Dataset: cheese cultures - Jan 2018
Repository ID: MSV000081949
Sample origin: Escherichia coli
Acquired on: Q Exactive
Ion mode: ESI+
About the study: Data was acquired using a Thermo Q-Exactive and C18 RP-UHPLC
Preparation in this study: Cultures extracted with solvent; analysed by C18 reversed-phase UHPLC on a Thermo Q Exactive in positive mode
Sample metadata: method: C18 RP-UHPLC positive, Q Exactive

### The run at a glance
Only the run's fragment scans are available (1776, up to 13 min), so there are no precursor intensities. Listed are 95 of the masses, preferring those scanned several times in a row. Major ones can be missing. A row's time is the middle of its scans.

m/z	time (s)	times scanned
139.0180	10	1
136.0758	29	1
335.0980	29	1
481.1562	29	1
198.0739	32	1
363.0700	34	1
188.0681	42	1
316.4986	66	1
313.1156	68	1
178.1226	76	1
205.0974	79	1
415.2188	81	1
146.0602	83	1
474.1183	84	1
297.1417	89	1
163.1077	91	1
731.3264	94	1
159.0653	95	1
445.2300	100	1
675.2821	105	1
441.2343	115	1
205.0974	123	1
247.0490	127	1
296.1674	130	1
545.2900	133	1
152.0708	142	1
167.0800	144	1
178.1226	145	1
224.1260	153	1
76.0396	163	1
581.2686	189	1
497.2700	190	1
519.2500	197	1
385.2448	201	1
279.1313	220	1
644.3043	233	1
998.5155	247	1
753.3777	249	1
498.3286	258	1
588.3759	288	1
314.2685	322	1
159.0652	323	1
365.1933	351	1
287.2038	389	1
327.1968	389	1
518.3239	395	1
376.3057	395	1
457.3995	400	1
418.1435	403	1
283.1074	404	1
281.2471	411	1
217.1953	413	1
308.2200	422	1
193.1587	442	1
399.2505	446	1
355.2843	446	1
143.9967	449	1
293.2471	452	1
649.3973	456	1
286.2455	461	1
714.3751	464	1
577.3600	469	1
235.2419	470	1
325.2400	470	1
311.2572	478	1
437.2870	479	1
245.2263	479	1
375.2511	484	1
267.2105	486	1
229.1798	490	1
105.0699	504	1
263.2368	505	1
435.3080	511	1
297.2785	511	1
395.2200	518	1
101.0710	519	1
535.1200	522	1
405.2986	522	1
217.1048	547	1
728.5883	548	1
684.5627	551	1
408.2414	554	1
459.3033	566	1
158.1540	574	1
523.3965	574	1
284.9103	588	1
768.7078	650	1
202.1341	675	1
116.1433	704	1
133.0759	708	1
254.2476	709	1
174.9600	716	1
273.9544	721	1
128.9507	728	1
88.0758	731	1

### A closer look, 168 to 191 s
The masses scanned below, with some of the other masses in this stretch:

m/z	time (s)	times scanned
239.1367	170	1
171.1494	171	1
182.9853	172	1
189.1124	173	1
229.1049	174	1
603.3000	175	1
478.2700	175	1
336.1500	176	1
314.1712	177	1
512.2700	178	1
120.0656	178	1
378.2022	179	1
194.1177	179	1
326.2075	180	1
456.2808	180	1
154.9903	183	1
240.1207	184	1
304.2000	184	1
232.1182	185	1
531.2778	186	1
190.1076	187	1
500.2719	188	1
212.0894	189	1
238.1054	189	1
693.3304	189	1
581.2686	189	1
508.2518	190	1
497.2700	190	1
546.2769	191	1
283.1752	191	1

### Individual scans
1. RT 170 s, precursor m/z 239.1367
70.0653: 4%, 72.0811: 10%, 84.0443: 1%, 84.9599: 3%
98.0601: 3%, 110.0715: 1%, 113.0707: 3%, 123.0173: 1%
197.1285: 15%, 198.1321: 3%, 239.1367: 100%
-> Best ion formula, uncertain: C10H20N2NaO3+. Another ion of the same compound would help confirm this.
Peak assignments:
239.1367: C10H20N2NaO3+ (precursor)
197.1285: C10H17N2O2+
123.0173: C3H4N2NaO2+
113.0707: C5H9N2O+
98.0601: C5H8NO+
84.0443: C4H6NO+
72.0811: C4H10N+
70.0653: C4H8N+

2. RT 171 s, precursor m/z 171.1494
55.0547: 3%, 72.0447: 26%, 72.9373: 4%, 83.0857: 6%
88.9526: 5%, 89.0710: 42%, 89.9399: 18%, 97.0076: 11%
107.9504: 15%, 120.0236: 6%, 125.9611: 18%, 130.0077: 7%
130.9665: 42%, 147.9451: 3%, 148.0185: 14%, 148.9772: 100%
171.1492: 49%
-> Best ion formula, uncertain: C9H19N2O+. Much of the strong signal is not assigned to this ion.

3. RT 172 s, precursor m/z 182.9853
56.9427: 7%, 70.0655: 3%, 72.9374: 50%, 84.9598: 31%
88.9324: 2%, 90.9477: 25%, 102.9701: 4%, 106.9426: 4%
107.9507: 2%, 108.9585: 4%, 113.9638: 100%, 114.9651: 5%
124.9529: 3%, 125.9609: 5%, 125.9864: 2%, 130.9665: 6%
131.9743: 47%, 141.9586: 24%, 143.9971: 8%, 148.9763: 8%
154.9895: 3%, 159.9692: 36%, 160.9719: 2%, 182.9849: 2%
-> Likely inorganic or metal-containing ion.

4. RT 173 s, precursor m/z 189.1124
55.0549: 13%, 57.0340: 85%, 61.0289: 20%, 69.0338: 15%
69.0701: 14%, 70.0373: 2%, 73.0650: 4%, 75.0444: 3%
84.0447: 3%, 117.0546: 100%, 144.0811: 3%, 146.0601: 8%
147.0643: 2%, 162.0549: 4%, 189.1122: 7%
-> C9H17O4+; most likely C9H16O4 as [M+H]+. No structure assigned.
Peak assignments:
189.1122: C9H17O4+ (precursor)
117.0546: C5H9O3+ (loss of C4H8O)
69.0701: C5H9+
69.0338: C4H5O+
61.0289: C2H5O2+
57.0340: C3H5O+
55.0549: C4H7+
Candidates for C9H16O4 [M+H]+, with the chance of each:
0.15 (2-ethyl-2-methyl-1,3-dioxolan-4-yl)methyl acetate, CCC1(C)OCC(COC(C)=O)O1
0.03 (5,6-dimethyl-1,4-dioxan-2-yl)methyl acetate, CC(=O)OCC1COC(C)C(C)O1
0.82 something else

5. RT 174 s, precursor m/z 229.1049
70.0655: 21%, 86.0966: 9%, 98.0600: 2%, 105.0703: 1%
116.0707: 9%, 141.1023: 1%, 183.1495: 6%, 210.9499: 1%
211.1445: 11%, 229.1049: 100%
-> Low-mass fragments fit 105.0703 C8H9+, 98.0600 C5H8NO+, 86.0966 C5H12N+, 70.0655 C4H8N+.

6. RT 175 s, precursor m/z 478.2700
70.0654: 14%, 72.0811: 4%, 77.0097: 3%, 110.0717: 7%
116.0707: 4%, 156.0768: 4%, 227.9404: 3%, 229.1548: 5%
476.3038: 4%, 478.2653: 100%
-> Low-mass fragments fit 156.0768 C6H10N3O2+, 116.0707 C5H10NO2+, 72.0811 C4H10N+, 70.0654 C4H8N+. Candidate ion formulas, none certain: C28H36N3O4+, score 0.44.

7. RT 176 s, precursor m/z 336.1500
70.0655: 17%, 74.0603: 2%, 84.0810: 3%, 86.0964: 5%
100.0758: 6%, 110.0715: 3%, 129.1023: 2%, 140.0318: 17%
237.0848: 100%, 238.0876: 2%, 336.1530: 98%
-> Low-mass fragments fit 100.0758 C5H10NO+, 86.0964 C5H12N+, 70.0655 C4H8N+.

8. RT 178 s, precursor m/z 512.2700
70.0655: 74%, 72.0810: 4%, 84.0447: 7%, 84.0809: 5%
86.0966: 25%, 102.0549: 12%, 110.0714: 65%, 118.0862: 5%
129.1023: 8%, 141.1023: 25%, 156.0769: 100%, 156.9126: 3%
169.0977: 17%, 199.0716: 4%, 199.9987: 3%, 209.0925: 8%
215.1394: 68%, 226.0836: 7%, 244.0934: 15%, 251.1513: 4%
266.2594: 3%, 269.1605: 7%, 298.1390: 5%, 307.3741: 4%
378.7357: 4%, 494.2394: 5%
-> Low-mass fragments fit 156.0769 C6H10N3O2+, 141.1023 C7H13N2O+, 129.1023 C6H13N2O+, 118.0862 C5H12NO2+, 110.0714 C5H8N3+, 102.0549 C4H8NO2+, 86.0966 C5H12N+, 84.0809 C5H10N+, 84.0447 C4H6NO+, 70.0655 C4H8N+.

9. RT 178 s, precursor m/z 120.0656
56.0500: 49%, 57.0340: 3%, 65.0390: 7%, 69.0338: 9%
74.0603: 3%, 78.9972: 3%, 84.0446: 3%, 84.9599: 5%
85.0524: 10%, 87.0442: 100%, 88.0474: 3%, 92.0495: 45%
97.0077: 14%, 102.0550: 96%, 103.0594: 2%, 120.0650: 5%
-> C4H10NO3+; most likely C4H9NO3 as [M+H]+. No structure assigned.

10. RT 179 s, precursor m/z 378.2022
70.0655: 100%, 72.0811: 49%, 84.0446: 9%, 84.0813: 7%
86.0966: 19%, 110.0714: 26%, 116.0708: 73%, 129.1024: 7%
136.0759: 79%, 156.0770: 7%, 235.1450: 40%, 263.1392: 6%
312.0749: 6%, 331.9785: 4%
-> C19H28N3O5+; most likely C19H27N3O5 as [M+H]+. No structure assigned.
Peak assignments:
263.1392: C14H19N2O3+
235.1450: C13H19N2O2+
156.0770: C6H10N3O2+
136.0759: C8H10NO+
129.1024: C6H13N2O+
116.0708: C5H10NO2+
110.0714: C5H8N3+
86.0966: C5H12N+
84.0813: C5H10N+
84.0446: C4H6NO+
72.0811: C4H10N+
70.0655: C4H8N+
Candidates for C19H27N3O5 [M+H]+, with the chance of each:
0.27 Val-Tyr-Pro, CC(C)C(N)C(=O)NC(Cc1ccc(O)cc1)C(=O)N1CCCC1C(=O)O
0.20 Tyr-Val-Pro, CC(C)C(NC(=O)C(N)Cc1ccc(O)cc1)C(=O)N1CCCC1C(=O)O
0.53 something else

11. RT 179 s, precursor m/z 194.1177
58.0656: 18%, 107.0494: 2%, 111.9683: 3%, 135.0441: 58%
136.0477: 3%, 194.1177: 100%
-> C11H16NO2+; most likely C11H16NO2 as [M]+. No structure assigned.
Peak assignments:
194.1177: C11H16NO2+ (precursor)
135.0441: C8H7O2+ (loss of C3H9N)
58.0656: C3H8N+
Candidates for C11H16NO2 [M]+, with the chance of each:
0.57 (4-carboxyphenyl)methyl-trimethylazanium, C[N+](C)(C)Cc1ccc(C(=O)O)cc1
0.06 (3-carboxyphenyl)methyl-trimethylazanium, C[N+](C)(C)Cc1cccc(C(=O)O)c1
0.37 something else

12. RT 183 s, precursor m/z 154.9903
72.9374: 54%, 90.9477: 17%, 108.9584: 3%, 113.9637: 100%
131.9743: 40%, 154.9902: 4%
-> Likely inorganic or metal-containing ion.

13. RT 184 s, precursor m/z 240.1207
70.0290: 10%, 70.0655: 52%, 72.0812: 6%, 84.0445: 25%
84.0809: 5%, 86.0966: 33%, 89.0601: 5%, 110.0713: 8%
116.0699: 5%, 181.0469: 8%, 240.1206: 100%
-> Mass differences fit C3H9N to 181.0469. Low-mass fragments fit 116.0699 C5H10NO2+, 110.0713 C5H8N3+, 89.0601 C4H9O2+, 86.0966 C5H12N+, 84.0809 C5H10N+, 84.0445 C4H6NO+, 72.0812 C4H10N+, 70.0655 C4H8N+, 70.0290 C3H4NO+. Candidate ion formulas, none certain: C10H19NNaO4+, score 0.17.

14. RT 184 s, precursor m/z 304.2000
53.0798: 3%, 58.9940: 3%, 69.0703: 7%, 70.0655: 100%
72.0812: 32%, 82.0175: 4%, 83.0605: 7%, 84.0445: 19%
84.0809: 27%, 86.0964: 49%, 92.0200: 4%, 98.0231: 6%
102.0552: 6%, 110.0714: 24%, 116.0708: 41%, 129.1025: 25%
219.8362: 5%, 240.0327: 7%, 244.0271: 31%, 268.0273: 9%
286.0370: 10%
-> Low-mass fragments fit 129.1025 C6H13N2O+, 116.0708 C5H10NO2+, 110.0714 C5H8N3+, 102.0552 C4H8NO2+, 98.0231 C4H4NO2+, 86.0964 C5H12N+, 84.0809 C5H10N+, 84.0445 C4H6NO+, 83.0605 C4H7N2+, 72.0812 C4H10N+, 70.0655 C4H8N+, 69.0703 C5H9+.

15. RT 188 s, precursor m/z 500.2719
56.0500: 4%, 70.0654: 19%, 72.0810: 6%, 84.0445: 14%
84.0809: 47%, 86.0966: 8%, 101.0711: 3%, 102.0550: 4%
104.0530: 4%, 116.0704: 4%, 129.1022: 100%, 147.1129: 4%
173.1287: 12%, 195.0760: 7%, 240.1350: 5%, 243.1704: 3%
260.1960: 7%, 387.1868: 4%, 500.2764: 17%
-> Best ion formula, uncertain: C22H38N5O8+.
Peak assignments:
500.2764: C22H38N5O8+ (precursor)
260.1960: C12H26N3O3+
240.1350: C11H18N3O3+
195.0760: C9H11N2O3+
173.1287: C8H17N2O2+
129.1022: C6H13N2O+
116.0704: C5H10NO2+
86.0966: C5H12N+
84.0809: C5H10N+
84.0445: C4H6NO+
72.0810: C4H10N+
70.0654: C4H8N+
56.0500: C3H6N+

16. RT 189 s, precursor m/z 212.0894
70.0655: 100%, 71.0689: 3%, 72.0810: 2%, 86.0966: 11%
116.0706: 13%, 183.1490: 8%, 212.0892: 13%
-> C8H15NNaO4+; most likely C8H15NO4 as [M+Na]+. No structure assigned. Another ion of the same compound would help confirm this.
Peak assignments:
212.0892: C8H15NNaO4+ (precursor)
116.0706: C5H10NO2+ (loss of C3H5NaO2)
86.0966: C5H12N+
70.0655: C4H8N+

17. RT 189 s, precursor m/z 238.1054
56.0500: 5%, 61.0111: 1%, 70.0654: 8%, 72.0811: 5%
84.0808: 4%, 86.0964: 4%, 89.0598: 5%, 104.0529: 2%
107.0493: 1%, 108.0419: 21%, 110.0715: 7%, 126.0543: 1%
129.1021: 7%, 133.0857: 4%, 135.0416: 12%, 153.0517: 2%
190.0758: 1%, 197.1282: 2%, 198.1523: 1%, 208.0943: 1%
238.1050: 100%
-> C10H17NNaO4+; most likely C10H17NO4 as [M+Na]+. No structure assigned.
Peak assignments:
238.1050: C10H17NNaO4+ (precursor)
208.0943: C9H15NNaO3+ (loss of CH2O)
153.0517: C6H10NaO3+ (loss of C4H7NO)
135.0416: C6H8NaO2+
133.0857: C6H13O3+
126.0543: C6H8NO2+
108.0419: C4H7NNaO+
107.0493: C7H7O+
89.0598: C4H9O2+
86.0964: C5H12N+
84.0808: C5H10N+
72.0811: C4H10N+
70.0654: C4H8N+
56.0500: C3H6N+

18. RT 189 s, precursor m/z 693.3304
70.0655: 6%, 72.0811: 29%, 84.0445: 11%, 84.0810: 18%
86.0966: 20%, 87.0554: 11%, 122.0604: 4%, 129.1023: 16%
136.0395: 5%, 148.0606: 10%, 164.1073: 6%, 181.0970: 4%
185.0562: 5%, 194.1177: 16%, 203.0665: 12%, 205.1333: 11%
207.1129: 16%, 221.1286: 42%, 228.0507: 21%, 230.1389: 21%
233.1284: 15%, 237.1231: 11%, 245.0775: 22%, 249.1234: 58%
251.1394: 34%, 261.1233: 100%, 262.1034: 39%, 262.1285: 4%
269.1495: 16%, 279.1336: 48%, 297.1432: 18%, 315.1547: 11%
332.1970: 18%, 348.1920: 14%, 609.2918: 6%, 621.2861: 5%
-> Low-mass fragments fit 164.1073 C10H14NO+, 148.0606 C5H10NO4+, 129.1023 C6H13N2O+, 87.0554 C3H7N2O+, 86.0966 C5H12N+, 84.0810 C5H10N+, 84.0445 C4H6NO+, 72.0811 C4H10N+, 70.0655 C4H8N+. Candidate ion formulas, none certain: C28H49N6O14+, score 0.18.

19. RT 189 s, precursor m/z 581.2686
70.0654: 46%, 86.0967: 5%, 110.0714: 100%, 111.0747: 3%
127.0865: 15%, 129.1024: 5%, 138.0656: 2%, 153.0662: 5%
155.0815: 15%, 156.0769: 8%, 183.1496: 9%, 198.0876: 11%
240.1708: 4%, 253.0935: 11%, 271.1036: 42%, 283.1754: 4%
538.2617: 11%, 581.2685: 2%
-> Mass differences fit HNCO to 538.2617. Low-mass fragments fit 156.0769 C6H10N3O2+, 155.0815 C7H11N2O2+, 127.0865 C6H11N2O+, 110.0714 C5H8N3+, 86.0967 C5H12N+, 70.0654 C4H8N+.

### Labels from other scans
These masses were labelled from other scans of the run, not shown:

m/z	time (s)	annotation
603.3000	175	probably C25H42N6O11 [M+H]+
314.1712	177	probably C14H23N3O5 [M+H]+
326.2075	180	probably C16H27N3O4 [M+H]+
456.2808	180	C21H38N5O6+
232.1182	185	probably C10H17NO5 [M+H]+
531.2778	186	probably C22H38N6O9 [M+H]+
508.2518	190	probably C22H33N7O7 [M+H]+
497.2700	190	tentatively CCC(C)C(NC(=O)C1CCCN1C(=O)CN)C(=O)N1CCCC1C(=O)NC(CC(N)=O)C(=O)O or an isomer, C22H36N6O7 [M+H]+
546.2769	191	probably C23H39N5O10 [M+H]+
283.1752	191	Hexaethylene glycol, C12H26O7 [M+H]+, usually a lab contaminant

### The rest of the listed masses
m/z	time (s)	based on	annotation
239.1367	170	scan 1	tentatively C10H20N2NaO3+
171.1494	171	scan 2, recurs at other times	tentatively C9H19N2O+ (the spectrum may be mixed) (perhaps background, or a peak's tail)
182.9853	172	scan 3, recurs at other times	probably an inorganic or metal-containing ion (perhaps background, or a peak's tail)
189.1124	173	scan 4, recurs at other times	probably C9H16O4 [M+H]+ (perhaps background, or a peak's tail)
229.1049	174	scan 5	unlabelled
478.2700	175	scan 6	unlabelled
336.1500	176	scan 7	unlabelled
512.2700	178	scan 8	unlabelled
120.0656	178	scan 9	probably C4H9NO3 [M+H]+
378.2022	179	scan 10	probably C19H27N3O5 [M+H]+
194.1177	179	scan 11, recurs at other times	probably C11H16NO2 [M]+ (perhaps background, or a peak's tail)
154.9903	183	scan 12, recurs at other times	probably an inorganic or metal-containing ion (perhaps background, or a peak's tail)
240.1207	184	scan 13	unlabelled
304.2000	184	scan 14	unlabelled
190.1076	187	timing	probably [M+H]+ of the molecule that gives 212.0894 (C8H15NO4)
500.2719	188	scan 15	tentatively C22H38N5O8+
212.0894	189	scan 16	probably C8H15NO4 [M+Na]+
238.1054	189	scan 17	probably C10H17NO4 [M+Na]+
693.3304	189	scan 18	unlabelled
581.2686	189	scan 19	unlabelled

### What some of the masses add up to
- At 189 s, 2 masses probably come from one molecule, C8H15NO4: 212.0894 [M+Na]+ and 190.1076 [M+H]+.